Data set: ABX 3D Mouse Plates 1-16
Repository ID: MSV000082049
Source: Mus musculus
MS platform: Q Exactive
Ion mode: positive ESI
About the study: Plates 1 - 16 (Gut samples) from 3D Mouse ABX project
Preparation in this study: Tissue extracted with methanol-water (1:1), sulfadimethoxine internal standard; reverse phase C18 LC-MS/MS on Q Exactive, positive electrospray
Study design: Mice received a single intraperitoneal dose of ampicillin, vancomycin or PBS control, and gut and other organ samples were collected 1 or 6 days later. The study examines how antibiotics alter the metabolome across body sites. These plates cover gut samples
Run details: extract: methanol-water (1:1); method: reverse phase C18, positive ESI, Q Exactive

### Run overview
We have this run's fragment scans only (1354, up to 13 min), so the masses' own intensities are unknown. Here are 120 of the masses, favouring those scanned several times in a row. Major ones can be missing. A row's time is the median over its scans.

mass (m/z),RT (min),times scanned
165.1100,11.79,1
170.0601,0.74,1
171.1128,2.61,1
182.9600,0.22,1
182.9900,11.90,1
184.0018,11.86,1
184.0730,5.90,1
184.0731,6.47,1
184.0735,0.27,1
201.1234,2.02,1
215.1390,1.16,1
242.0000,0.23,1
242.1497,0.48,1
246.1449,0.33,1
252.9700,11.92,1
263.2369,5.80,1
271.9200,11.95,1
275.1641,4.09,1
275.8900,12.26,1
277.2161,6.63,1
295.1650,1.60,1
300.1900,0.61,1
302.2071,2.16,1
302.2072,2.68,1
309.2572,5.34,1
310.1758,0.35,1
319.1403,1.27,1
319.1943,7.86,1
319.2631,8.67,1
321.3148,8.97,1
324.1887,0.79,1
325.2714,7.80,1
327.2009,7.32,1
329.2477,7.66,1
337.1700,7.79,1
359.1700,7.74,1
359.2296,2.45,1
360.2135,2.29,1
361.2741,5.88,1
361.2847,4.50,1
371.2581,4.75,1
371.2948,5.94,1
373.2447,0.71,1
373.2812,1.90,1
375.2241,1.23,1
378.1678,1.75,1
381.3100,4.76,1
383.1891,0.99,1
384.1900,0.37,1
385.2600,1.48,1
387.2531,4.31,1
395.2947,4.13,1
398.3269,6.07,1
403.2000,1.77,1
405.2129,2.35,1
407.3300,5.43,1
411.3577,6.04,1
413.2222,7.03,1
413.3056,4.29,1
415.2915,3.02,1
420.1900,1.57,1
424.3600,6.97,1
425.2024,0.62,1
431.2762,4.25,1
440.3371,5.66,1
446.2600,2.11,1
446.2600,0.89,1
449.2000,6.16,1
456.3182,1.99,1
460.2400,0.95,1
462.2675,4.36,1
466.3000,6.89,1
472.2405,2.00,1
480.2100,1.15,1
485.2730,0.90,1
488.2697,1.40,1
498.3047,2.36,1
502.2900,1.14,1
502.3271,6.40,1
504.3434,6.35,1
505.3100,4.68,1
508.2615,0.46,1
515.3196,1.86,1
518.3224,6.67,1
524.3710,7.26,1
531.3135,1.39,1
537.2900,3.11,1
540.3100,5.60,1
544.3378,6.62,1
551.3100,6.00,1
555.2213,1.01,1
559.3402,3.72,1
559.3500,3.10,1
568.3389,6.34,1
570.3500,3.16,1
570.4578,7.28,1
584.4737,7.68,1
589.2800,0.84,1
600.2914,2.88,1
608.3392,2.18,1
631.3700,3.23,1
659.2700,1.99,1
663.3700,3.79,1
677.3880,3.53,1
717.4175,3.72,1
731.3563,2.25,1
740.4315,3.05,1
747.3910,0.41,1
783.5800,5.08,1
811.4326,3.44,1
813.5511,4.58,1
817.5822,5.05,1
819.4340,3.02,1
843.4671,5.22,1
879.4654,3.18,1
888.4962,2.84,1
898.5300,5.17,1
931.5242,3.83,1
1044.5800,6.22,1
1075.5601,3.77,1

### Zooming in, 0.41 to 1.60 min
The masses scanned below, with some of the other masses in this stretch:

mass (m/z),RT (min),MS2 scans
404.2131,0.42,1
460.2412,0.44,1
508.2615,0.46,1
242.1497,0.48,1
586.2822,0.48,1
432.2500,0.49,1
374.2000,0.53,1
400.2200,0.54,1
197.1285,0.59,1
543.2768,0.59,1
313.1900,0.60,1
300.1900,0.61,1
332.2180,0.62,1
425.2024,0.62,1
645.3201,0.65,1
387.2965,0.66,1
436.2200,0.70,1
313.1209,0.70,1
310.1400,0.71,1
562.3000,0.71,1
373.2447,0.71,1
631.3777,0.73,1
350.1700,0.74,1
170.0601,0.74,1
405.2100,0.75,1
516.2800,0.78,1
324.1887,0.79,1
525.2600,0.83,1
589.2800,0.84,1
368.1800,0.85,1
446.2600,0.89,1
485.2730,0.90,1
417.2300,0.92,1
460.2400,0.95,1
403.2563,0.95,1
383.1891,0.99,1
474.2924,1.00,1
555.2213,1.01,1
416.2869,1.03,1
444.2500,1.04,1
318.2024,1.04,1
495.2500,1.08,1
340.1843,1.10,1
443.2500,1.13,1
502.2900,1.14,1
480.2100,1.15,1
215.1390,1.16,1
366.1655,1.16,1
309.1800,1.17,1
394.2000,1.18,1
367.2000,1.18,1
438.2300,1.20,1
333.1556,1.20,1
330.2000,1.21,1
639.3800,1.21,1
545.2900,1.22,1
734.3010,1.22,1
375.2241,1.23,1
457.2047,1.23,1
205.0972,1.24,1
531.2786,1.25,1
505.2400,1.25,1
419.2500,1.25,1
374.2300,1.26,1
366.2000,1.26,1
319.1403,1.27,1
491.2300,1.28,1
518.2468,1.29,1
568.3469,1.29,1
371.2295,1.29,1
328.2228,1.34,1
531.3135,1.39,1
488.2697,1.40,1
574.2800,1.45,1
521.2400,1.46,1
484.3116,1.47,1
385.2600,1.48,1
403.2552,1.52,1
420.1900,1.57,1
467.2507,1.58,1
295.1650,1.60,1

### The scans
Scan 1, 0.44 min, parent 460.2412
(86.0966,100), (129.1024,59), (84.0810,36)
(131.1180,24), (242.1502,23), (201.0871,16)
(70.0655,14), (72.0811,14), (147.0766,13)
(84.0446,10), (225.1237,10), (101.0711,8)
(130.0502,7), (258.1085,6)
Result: Likely formula C19H33N5O8 ([M+H]+, ion C19H34N5O8+).
Annotated peaks: 258.1085 = C10H16N3O5+ | 242.1502 = C11H20N3O3+ | 225.1237 = C11H17N2O3+ | 201.0871 = C8H13N2O4+ | 147.0766 = C5H11N2O3+ | 131.1180 = C6H15N2O+ | 130.0502 = C5H8NO3+ | 101.0711 = C4H9N2O+ | 86.0966 = C5H12N+ | 84.0810 = C5H10N+ | 84.0446 = C4H6NO+ | 72.0811 = C4H10N+ | 70.0655 = C4H8N+

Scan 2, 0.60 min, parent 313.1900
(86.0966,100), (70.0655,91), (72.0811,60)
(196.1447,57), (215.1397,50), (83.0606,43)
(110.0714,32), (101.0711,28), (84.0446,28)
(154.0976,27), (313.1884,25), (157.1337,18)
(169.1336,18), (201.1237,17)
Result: By mass alone: 169.1336 C9H17N2O+, 157.1337 C8H17N2O+, 110.0714 C5H8N3+, 101.0711 C4H9N2O+, 86.0966 C5H12N+, 84.0446 C4H6NO+, 83.0606 C4H7N2+, 72.0811 C4H10N+, 70.0655 C4H8N+. Often a marker: 110.0714 (histidine immonium), 86.0966 (leucine or isoleucine immonium), 84.0446 (glutamate or glutamine fragment); isomers are possible. Ranked ion formulas (unconfirmed): C19H25N2O2+, score 0.15.

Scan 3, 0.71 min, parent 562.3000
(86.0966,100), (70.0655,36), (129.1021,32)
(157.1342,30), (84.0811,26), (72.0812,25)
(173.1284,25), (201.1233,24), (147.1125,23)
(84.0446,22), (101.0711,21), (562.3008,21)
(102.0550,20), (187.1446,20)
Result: Likely formula C26H39N7O7 ([M+H]+, ion C26H40N7O7+).
Structure candidates for C26H39N7O7 [M+H]+, most likely first: NCCCCC(NC(=O)C1CCCN1C(=O)CNC(=O)C(Cc1ccccc1)NC(=O)C(N)CC(N)=O)C(=O)O (in silico): 0.23 | not listed: 0.77
Annotated peaks: 562.3008 = C26H40N7O7+ (precursor) | 201.1233 = C9H17N2O3+ | 187.1446 = C9H19N2O2+ | 173.1284 = C8H17N2O2+ | 157.1342 = C8H17N2O+ | 147.1125 = C6H15N2O2+ | 102.0550 = C4H8NO2+ | 101.0711 = C4H9N2O+ | 86.0966 = C5H12N+ | 84.0811 = C5H10N+ | 84.0446 = C4H6NO+ | 72.0812 = C4H10N+ | 70.0655 = C4H8N+

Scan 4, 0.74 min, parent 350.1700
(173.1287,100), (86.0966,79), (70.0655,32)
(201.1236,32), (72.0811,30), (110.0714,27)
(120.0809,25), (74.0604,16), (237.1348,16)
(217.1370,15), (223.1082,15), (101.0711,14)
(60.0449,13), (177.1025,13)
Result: Ion formula probably C17H24N3O5+. A better scan would help confirm this.
Structure candidates for C17H23N3O5 [M+H]+, most likely first: Pro-Tyr-Ala, CC(NC(=O)C(Cc1ccc(O)cc1)NC(=O)C1CCCN1)C(=O)O: 0.35 | not listed: 0.65
Annotated peaks: 223.1082 = C11H15N2O3+ | 201.1236 = C9H17N2O3+ | 177.1025 = C10H13N2O+ | 173.1287 = C8H17N2O2+ | 120.0809 = C8H10N+ | 110.0714 = C5H8N3+ | 101.0711 = C4H9N2O+ | 86.0966 = C5H12N+ | 74.0604 = C3H8NO+ | 72.0811 = C4H10N+ | 70.0655 = C4H8N+ | 60.0449 = C2H6NO+

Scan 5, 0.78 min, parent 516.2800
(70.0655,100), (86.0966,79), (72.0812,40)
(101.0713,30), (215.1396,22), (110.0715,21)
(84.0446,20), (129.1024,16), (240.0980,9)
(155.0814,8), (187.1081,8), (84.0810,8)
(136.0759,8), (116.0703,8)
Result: By mass alone: 136.0759 C8H10NO+, 116.0703 C5H10NO2+, 110.0715 C5H8N3+, 101.0713 C4H9N2O+, 86.0966 C5H12N+, 84.0810 C5H10N+, 84.0446 C4H6NO+, 72.0812 C4H10N+, 70.0655 C4H8N+. Often a marker: 110.0715 (histidine immonium), 86.0966 (leucine or isoleucine immonium), 84.0446 (glutamate or glutamine fragment); isomers are possible.

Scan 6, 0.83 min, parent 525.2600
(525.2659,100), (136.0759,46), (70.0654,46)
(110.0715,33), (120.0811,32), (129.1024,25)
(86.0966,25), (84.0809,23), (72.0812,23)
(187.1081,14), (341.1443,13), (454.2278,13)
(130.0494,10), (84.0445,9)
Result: By mass alone: 136.0759 C8H10NO+, 130.0494 C5H8NO3+, 120.0811 C8H10N+, 110.0715 C5H8N3+, 86.0966 C5H12N+, 84.0809 C5H10N+, 84.0445 C4H6NO+, 72.0812 C4H10N+, 70.0654 C4H8N+. Often a marker: 136.0759 (tyrosine immonium), 120.0811 (phenylalanine immonium), 110.0715 (histidine immonium); isomers are possible.

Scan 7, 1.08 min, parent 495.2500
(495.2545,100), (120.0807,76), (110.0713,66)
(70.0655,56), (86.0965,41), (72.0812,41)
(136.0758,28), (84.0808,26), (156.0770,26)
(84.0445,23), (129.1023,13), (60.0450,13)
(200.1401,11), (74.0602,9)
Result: By mass alone: 156.0770 C6H10N3O2+, 136.0758 C8H10NO+, 120.0807 C8H10N+, 110.0713 C5H8N3+, 86.0965 C5H12N+, 84.0808 C5H10N+, 84.0445 C4H6NO+, 74.0602 C3H8NO+, 72.0812 C4H10N+, 70.0655 C4H8N+, 60.0450 C2H6NO+. Often a marker: 136.0758 (tyrosine immonium), 120.0807 (phenylalanine immonium), 110.0713 (histidine immonium); isomers are possible.

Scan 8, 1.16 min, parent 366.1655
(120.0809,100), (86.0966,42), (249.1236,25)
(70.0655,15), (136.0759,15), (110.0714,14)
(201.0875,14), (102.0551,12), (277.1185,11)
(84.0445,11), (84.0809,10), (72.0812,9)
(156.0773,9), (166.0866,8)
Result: Likely formula C17H23N3O6 ([M+H]+, ion C17H24N3O6+).
Annotated peaks: 277.1185 = C14H17N2O4+ | 249.1236 = C13H17N2O3+ | 201.0875 = C8H13N2O4+ | 166.0866 = C9H12NO2+ | 156.0773 = C6H10N3O2+ | 136.0759 = C8H10NO+ | 120.0809 = C8H10N+ | 110.0714 = C5H8N3+ | 102.0551 = C4H8NO2+ | 86.0966 = C5H12N+ | 84.0809 = C5H10N+ | 84.0445 = C4H6NO+ | 72.0812 = C4H10N+ | 70.0655 = C4H8N+

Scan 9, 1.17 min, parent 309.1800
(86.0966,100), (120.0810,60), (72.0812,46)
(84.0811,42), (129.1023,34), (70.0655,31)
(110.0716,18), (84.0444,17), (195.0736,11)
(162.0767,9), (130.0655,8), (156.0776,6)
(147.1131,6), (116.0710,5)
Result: Likely formula C16H24N2O4 ([M+H]+, ion C16H25N2O4+).
Annotated peaks: 162.0767 = C6H12NO4+ | 147.1131 = C6H15N2O2+ | 130.0655 = C9H8N+ | 120.0810 = C8H10N+ | 116.0710 = C5H10NO2+ | 86.0966 = C5H12N+ | 84.0811 = C5H10N+ | 84.0444 = C4H6NO+ | 72.0812 = C4H10N+ | 70.0655 = C4H8N+

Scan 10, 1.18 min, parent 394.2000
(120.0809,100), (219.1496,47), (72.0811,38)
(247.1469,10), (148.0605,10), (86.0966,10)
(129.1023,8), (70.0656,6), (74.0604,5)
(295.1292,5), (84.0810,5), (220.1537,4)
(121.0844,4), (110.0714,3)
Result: By mass alone: 120.0809 C8H10N+, 86.0966 C5H12N+, 84.0810 C5H10N+, 74.0604 C3H8NO+, 72.0811 C4H10N+, 70.0656 C4H8N+. Often a marker: 120.0809 (phenylalanine immonium); isomers are possible. Ranked ion formulas (unconfirmed): C16H32N3O6S+, score 0.35.

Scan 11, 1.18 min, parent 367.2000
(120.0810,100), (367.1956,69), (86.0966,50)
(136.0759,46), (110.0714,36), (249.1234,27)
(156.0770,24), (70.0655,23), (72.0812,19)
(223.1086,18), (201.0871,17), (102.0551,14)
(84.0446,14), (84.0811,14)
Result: By mass alone: 156.0770 C6H10N3O2+, 136.0759 C8H10NO+, 120.0810 C8H10N+, 110.0714 C5H8N3+, 102.0551 C4H8NO2+, 86.0966 C5H12N+, 84.0811 C5H10N+, 84.0446 C4H6NO+, 72.0812 C4H10N+, 70.0655 C4H8N+. Often a marker: 136.0759 (tyrosine immonium), 120.0810 (phenylalanine immonium), 110.0714 (histidine immonium); isomers are possible.

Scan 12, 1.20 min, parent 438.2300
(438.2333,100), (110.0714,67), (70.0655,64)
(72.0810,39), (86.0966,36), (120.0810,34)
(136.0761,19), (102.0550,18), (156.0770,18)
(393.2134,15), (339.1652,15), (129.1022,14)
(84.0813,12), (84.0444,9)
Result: Ion formula probably C18H33N5NaO6+. A better scan would help confirm this.
Annotated peaks: 438.2333 = C18H33N5NaO6+ (precursor) | 156.0770 = C6H10N3O2+ | 136.0761 = C8H10NO+ | 120.0810 = C8H10N+ | 110.0714 = C5H8N3+ | 102.0550 = C4H8NO2+ | 86.0966 = C5H12N+ | 84.0813 = C5H10N+ | 84.0444 = C4H6NO+ | 72.0810 = C4H10N+ | 70.0655 = C4H8N+

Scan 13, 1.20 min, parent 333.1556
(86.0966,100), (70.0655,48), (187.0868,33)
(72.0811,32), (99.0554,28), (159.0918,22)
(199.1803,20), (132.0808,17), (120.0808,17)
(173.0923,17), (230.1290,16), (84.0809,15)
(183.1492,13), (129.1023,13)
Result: [M+H]+ of C16H20N4O4; probably CC(N)C(=O)NC(Cc1c[nH]c2ccccc12)C(=O)NCC(=O)O or a near isomer.
Annotated peaks: 230.1290 = C13H16N3O+ | 187.0868 = C11H11N2O+ | 173.0923 = C7H13N2O3+ | 159.0918 = C10H11N2+ | 132.0808 = C9H10N+ | 120.0808 = C8H10N+ | 99.0554 = C4H7N2O+ | 86.0966 = C5H12N+ | 84.0809 = C5H10N+ | 72.0811 = C4H10N+ | 70.0655 = C4H8N+

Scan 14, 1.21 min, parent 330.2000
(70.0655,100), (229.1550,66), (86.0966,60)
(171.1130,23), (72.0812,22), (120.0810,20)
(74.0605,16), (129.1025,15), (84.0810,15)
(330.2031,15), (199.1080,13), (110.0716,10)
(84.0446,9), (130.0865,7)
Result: Likely formula C15H27N3O5 ([M+H]+, ion C15H28N3O5+).
Annotated peaks: 330.2031 = C15H28N3O5+ (precursor) | 229.1550 = C11H21N2O3+ | 199.1080 = C9H15N2O3+ | 171.1130 = C8H15N2O2+ | 130.0865 = C6H12NO2+ | 120.0810 = C8H10N+ | 110.0716 = C5H8N3+ | 86.0966 = C5H12N+ | 84.0810 = C5H10N+ | 84.0446 = C4H6NO+ | 74.0605 = C3H8NO+ | 72.0812 = C4H10N+ | 70.0655 = C4H8N+

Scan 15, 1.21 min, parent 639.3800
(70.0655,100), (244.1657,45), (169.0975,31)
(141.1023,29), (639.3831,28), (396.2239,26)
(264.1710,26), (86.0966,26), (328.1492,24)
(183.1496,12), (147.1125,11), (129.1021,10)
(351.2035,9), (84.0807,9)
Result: Tentatively CC(C)CC(NC(=O)C1CCCN1C(=O)C(C)N)C(=O)NC(CC(N)=O)C(=O)N1CCCC1C(=O)NC(CCCCN)C(=O)O or a related isomer (C29H50N8O8, [M+H]+).
Structure candidates for C29H50N8O8 [M+H]+, most likely first: CC(C)CC(NC(=O)C1CCCN1C(=O)C(C)N)C(=O)NC(CC(N)=O)C(=O)N1CCCC1C(=O)NC(CCCCN)C(=O)O: 0.28 | not listed: 0.72
Annotated peaks: 639.3831 = C29H51N8O8+ (precursor) | 396.2239 = C18H30N5O5+ | 264.1710 = C14H22N3O2+ | 244.1657 = C11H22N3O3+ | 183.1496 = C10H19N2O+ | 169.0975 = C8H13N2O2+ | 147.1125 = C6H15N2O2+ | 141.1023 = C7H13N2O+ | 86.0966 = C5H12N+ | 84.0807 = C5H10N+ | 70.0655 = C4H8N+

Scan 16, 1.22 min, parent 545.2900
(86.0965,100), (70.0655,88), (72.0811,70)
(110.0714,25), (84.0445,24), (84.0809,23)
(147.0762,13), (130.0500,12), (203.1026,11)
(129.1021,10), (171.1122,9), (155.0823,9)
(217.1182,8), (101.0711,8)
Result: By mass alone: 147.0762 C5H11N2O3+, 130.0500 C5H8NO3+, 110.0714 C5H8N3+, 101.0711 C4H9N2O+, 86.0965 C5H12N+, 84.0809 C5H10N+, 84.0445 C4H6NO+, 72.0811 C4H10N+, 70.0655 C4H8N+. Often a marker: 110.0714 (histidine immonium), 86.0965 (leucine or isoleucine immonium), 84.0809 (lysine or pipecolate immonium); isomers are possible.

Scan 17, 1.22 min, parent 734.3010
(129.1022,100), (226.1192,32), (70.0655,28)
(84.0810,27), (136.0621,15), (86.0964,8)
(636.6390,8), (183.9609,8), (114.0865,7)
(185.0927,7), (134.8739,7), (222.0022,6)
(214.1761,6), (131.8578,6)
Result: Likely formula C29H47N7O13S ([M+H]+, ion C29H48N7O13S+). A better scan would help confirm this.
Structure candidates for C29H47N7O13S [M+H]+, most likely first: CSCCC(NC(=O)C(CC(=O)O)NC(=O)C1CCCN1C(=O)C(CCC(=O)O)NC(=O)C(CCCCN)NC(=O)C(N)CC(=O)O)C(=O)O (in silico): 0.07 | CSCCC(NC(=O)C(CC(=O)O)NC(=O)C1CCCN1C(=O)C(CCC(=O)O)NC(=O)C(CC(=O)O)NC(=O)C(N)CCCCN)C(=O)O (in silico): 0.03 | not listed: 0.90
Annotated peaks: 226.1192 = C10H16N3O3+ | 185.0927 = C8H13N2O3+ | 136.0621 = C5H6N5+ | 86.0964 = C5H12N+ | 84.0810 = C5H10N+ | 70.0655 = C4H8N+

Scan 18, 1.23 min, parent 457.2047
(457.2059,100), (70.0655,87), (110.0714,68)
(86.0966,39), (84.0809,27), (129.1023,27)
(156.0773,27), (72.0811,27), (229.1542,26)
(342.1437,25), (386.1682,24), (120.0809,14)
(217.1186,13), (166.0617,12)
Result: Likely formula C21H30N4O6 ([M+Na]+, ion C21H30N4NaO6+).
Structure candidates for C21H30N4O6 [M+Na]+, most likely first: CC(NC(=O)C1CCCN1C(=O)C(NC(=O)C(N)Cc1ccccc1)C(C)O)C(=O)O (in silico): 0.08 | CC(NC(=O)C1CCCN1C(=O)C(Cc1ccccc1)NC(=O)C(N)C(C)O)C(=O)O (in silico): 0.05 | not listed: 0.87
Annotated peaks: 457.2059 = C21H30N4NaO6+ (precursor) | 386.1682 = C18H25N3NaO5+ | 229.1542 = C11H21N2O3+ | 217.1186 = C9H17N2O4+ | 166.0617 = C7H8N3O2+ | 156.0773 = C6H10N3O2+ | 120.0809 = C8H10N+ | 110.0714 = C5H8N3+ | 86.0966 = C5H12N+ | 84.0809 = C5H10N+ | 72.0811 = C4H10N+ | 70.0655 = C4H8N+

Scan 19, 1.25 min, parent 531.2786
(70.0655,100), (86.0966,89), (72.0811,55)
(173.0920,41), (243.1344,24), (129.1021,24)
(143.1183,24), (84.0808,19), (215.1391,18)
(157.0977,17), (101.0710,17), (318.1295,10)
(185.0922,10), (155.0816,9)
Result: By mass alone: 173.0920 C7H13N2O3+, 157.0977 C7H13N2O2+, 155.0816 C7H11N2O2+, 143.1183 C7H15N2O+, 101.0710 C4H9N2O+, 86.0966 C5H12N+, 84.0808 C5H10N+, 72.0811 C4H10N+, 70.0655 C4H8N+. Often a marker: 86.0966 (leucine or isoleucine immonium), 84.0808 (lysine or pipecolate immonium), 70.0655 (proline immonium); isomers are possible.

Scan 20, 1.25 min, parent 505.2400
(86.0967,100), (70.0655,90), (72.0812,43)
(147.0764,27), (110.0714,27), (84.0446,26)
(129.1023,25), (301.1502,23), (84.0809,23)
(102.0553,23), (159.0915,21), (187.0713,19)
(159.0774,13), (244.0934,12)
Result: Ion formula probably C21H34N6NaO7+. Another ion of the same compound would help confirm this.
Annotated peaks: 301.1502 = C12H21N4O5+ | 244.0934 = C9H14N3O5+ | 159.0915 = C10H11N2+ | 147.0764 = C5H11N2O3+ | 110.0714 = C5H8N3+ | 102.0553 = C4H8NO2+ | 86.0967 = C5H12N+ | 84.0809 = C5H10N+ | 84.0446 = C4H6NO+ | 72.0812 = C4H10N+ | 70.0655 = C4H8N+

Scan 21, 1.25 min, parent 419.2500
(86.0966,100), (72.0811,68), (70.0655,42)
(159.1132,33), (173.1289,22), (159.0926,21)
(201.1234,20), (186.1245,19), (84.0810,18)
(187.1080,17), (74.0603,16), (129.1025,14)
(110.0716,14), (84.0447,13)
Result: Ion formula probably C18H35N4O7+.
Annotated peaks: 201.1234 = C9H17N2O3+ | 187.1080 = C8H15N2O3+ | 186.1245 = C8H16N3O2+ | 173.1289 = C8H17N2O2+ | 159.1132 = C7H15N2O2+ | 159.0926 = C10H11N2+ | 110.0716 = C5H8N3+ | 86.0966 = C5H12N+ | 84.0810 = C5H10N+ | 84.0447 = C4H6NO+ | 74.0603 = C3H8NO+ | 72.0811 = C4H10N+ | 70.0655 = C4H8N+

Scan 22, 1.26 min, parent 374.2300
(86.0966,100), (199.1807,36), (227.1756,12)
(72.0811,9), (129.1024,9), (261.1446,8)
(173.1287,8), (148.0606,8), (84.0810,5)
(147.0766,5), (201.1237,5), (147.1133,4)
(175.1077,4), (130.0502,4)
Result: Tentatively Ile-Ile-Glu, CCC(C)C(N)C(=O)NC(C(=O)NC(CCC(=O)O)C(=O)O)C(C)CC or a related isomer (C17H31N3O6, [M+H]+).
Structure candidates for C17H31N3O6 [M+H]+, most likely first: Ile-Ile-Glu, CCC(C)C(N)C(=O)NC(C(=O)NC(CCC(=O)O)C(=O)O)C(C)CC: 0.16 | Leu-Leu-Glu, CC(C)CC(N)C(=O)NC(CC(C)C)C(=O)NC(CCC(=O)O)C(=O)O: 0.10 | Ile-Leu-Glu, CCC(C)C(N)C(=O)NC(CC(C)C)C(=O)NC(CCC(=O)O)C(=O)O: 0.07 | Leu-Ile-Glu, CCC(C)C(NC(=O)C(N)CC(C)C)C(=O)NC(CCC(=O)O)C(=O)O: 0.05 | not listed: 0.62
Annotated peaks: 261.1446 = C11H21N2O5+ | 227.1756 = C12H23N2O2+ | 201.1237 = C9H17N2O3+ | 199.1807 = C11H23N2O+ | 175.1077 = C7H15N2O3+ | 173.1287 = C8H17N2O2+ | 148.0606 = C5H10NO4+ | 147.1133 = C6H15N2O2+ | 147.0766 = C5H11N2O3+ | 130.0502 = C5H8NO3+ | 86.0966 = C5H12N+ | 84.0810 = C5H10N+ | 72.0811 = C4H10N+

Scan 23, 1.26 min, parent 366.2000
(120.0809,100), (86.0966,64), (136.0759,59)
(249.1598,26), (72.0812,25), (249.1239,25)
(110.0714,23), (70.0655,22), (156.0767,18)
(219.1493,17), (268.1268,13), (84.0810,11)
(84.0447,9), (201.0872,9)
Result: Ion formula probably C16H29N3NaO5+. Another ion of the same compound would help confirm this.
Annotated peaks: 268.1268 = C10H19N3NaO4+ | 249.1598 = C14H21N2O2+ | 249.1239 = C13H17N2O3+ | 219.1493 = C13H19N2O+ | 201.0872 = C8H13N2O4+ | 156.0767 = C6H10N3O2+ | 136.0759 = C8H10NO+ | 120.0809 = C8H10N+ | 110.0714 = C5H8N3+ | 86.0966 = C5H12N+ | 84.0810 = C5H10N+ | 84.0447 = C4H6NO+ | 72.0812 = C4H10N+ | 70.0655 = C4H8N+

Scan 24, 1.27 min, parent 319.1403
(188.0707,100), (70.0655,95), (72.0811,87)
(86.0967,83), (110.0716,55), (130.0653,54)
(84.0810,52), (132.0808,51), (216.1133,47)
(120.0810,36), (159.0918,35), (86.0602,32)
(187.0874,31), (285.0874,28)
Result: [M+H]+ of C15H18N4O4; probably Asn-Trp, NC(=O)CC(N)C(=O)NC(Cc1c[nH]c2ccccc12)C(=O)O or a near isomer.
Annotated peaks: 216.1133 = C12H14N3O+ | 188.0707 = C11H10NO2+ | 187.0874 = C11H11N2O+ | 159.0918 = C10H11N2+ | 132.0808 = C9H10N+ | 130.0653 = C9H8N+ | 120.0810 = C8H10N+ | 110.0716 = C5H8N3+ | 86.0967 = C5H12N+ | 86.0602 = C4H8NO+ | 84.0810 = C5H10N+ | 72.0811 = C4H10N+ | 70.0655 = C4H8N+

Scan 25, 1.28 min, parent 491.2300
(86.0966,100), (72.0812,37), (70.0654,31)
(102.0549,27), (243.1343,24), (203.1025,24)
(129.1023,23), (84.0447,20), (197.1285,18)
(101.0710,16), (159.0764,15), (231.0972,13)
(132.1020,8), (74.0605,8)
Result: By mass alone: 159.0764 C6H11N2O3+, 132.1020 C6H14NO2+, 102.0549 C4H8NO2+, 101.0710 C4H9N2O+, 86.0966 C5H12N+, 84.0447 C4H6NO+, 74.0605 C3H8NO+, 72.0812 C4H10N+, 70.0654 C4H8N+. Often a marker: 86.0966 (leucine or isoleucine immonium), 84.0447 (glutamate or glutamine fragment), 70.0654 (proline immonium); isomers are possible.

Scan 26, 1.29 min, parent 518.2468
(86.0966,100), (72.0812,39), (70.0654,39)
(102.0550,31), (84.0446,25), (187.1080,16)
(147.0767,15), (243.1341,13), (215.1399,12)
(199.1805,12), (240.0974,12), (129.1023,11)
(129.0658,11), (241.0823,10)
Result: Likely formula C21H35N5O10 ([M+H]+, ion C21H36N5O10+).
Annotated peaks: 243.1341 = C11H19N2O4+ | 241.0823 = C10H13N2O5+ | 240.0974 = C10H14N3O4+ | 215.1399 = C10H19N2O3+ | 199.1805 = C11H23N2O+ | 187.1080 = C8H15N2O3+ | 147.0767 = C5H11N2O3+ | 129.0658 = C5H9N2O2+ | 102.0550 = C4H8NO2+ | 86.0966 = C5H12N+ | 84.0446 = C4H6NO+ | 72.0812 = C4H10N+ | 70.0654 = C4H8N+

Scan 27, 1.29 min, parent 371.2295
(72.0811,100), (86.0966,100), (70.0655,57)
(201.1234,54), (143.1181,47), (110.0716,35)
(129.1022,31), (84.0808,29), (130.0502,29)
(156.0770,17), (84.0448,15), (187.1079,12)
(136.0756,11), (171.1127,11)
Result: Likely formula C17H30N4O5 ([M+H]+, ion C17H31N4O5+). A better scan would help confirm this.
Annotated peaks: 201.1234 = C9H17N2O3+ | 187.1079 = C8H15N2O3+ | 171.1127 = C8H15N2O2+ | 156.0770 = C6H10N3O2+ | 143.1181 = C7H15N2O+ | 136.0756 = C8H10NO+ | 130.0502 = C5H8NO3+ | 110.0716 = C5H8N3+ | 86.0966 = C5H12N+ | 84.0808 = C5H10N+ | 84.0448 = C4H6NO+ | 72.0811 = C4H10N+ | 70.0655 = C4H8N+

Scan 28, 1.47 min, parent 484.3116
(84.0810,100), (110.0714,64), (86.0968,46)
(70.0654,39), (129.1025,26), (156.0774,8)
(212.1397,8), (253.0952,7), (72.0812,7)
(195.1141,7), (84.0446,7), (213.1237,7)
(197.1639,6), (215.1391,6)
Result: By mass alone: 110.0714 C5H8N3+, 86.0968 C5H12N+, 84.0810 C5H10N+, 84.0446 C4H6NO+, 72.0812 C4H10N+, 70.0654 C4H8N+. Often a marker: 110.0714 (histidine immonium), 86.0968 (leucine or isoleucine immonium), 84.0810 (lysine or pipecolate immonium); isomers are possible.

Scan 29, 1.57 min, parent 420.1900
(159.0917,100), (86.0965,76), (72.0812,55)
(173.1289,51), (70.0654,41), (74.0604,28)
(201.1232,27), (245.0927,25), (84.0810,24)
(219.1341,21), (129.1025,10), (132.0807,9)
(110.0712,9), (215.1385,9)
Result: By mass alone: 173.1289 C8H17N2O2+, 159.0917 C10H11N2+, 132.0807 C9H10N+, 110.0712 C5H8N3+, 86.0965 C5H12N+, 84.0810 C5H10N+, 74.0604 C3H8NO+, 72.0812 C4H10N+, 70.0654 C4H8N+. Often a marker: 159.0917 (tryptophan immonium), 86.0965 (leucine or isoleucine immonium), 84.0810 (lysine or pipecolate immonium); isomers are possible.

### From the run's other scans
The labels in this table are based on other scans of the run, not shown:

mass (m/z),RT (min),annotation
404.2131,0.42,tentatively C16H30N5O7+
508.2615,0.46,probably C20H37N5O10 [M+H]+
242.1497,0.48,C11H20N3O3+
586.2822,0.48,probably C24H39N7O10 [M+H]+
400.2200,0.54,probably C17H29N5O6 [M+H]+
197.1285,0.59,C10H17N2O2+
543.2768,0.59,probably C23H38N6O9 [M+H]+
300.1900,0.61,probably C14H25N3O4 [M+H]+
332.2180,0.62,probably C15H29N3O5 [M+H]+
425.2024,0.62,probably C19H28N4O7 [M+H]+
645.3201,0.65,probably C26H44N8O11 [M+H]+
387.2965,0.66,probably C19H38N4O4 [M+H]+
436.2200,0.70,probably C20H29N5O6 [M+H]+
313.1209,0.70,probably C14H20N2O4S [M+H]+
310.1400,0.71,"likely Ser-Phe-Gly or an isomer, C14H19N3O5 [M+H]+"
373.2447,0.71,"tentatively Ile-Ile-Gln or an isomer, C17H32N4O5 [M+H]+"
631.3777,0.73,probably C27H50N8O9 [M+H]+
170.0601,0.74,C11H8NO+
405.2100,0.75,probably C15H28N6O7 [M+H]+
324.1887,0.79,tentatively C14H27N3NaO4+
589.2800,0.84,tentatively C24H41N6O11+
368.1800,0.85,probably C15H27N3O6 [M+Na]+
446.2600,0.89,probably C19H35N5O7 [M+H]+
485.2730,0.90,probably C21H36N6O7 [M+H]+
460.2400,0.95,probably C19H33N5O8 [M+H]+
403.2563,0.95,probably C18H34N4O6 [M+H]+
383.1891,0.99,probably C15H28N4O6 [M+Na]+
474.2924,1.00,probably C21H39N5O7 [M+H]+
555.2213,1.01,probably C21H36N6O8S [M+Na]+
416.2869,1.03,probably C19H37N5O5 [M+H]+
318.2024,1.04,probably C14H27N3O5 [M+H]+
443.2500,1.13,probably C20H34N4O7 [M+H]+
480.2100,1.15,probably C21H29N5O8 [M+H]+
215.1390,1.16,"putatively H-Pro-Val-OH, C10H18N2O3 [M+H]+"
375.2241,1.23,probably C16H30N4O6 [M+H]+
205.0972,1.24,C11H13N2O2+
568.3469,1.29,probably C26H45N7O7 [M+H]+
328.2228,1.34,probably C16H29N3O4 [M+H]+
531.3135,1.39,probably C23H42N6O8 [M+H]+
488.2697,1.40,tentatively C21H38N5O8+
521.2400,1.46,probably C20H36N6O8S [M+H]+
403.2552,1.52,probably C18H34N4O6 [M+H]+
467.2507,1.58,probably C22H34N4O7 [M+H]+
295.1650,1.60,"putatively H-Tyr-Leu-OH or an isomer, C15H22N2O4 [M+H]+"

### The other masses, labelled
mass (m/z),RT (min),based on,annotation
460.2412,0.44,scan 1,probably C19H33N5O8 [M+H]+
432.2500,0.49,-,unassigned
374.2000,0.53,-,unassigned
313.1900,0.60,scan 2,unassigned
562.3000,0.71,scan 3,probably C26H39N7O7 [M+H]+
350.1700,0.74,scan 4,tentatively C17H24N3O5+
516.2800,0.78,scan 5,unassigned
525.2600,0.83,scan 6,unassigned
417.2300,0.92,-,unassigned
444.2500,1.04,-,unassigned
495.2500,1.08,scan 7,unassigned
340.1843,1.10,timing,probably [M+Na]+ of the molecule that gives 318.2024 (C14H27N3O5)
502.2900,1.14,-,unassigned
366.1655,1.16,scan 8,probably C17H23N3O6 [M+H]+
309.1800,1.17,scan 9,probably C16H24N2O4 [M+H]+
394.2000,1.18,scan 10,unassigned
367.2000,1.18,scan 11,unassigned
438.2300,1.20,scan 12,tentatively C18H33N5NaO6+
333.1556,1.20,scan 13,"likely CC(N)C(=O)NC(Cc1c[nH]c2ccccc12)C(=O)NCC(=O)O or an isomer, C16H20N4O4 [M+H]+"
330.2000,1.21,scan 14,probably C15H27N3O5 [M+H]+
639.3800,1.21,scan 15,"tentatively CC(C)CC(NC(=O)C1CCCN1C(=O)C(C)N)C(=O)NC(CC(N)=O)C(=O)N1CCCC1C(=O)NC(CCCCN)C(=O)O or an isomer, C29H50N8O8 [M+H]+"
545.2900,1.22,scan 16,unassigned
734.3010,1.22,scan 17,probably C29H47N7O13S [M+H]+
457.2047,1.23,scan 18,probably C21H30N4O6 [M+Na]+
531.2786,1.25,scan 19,unassigned
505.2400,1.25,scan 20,tentatively C21H34N6NaO7+
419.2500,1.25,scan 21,tentatively C18H35N4O7+
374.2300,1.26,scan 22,"tentatively Ile-Ile-Glu or an isomer, C17H31N3O6 [M+H]+"
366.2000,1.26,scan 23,tentatively C16H29N3NaO5+
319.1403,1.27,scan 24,"likely Asn-Trp or an isomer, C15H18N4O4 [M+H]+"
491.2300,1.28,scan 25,unassigned
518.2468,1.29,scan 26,probably C21H35N5O10 [M+H]+
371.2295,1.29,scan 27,probably C17H30N4O5 [M+H]+
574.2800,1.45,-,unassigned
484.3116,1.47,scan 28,unassigned
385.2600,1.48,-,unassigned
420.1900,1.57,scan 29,unassigned

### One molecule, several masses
- At 1.04 min, 2 masses probably come from one molecule, C14H27N3O5: 318.2024 [M+H]+ and 340.1843 [M+Na]+.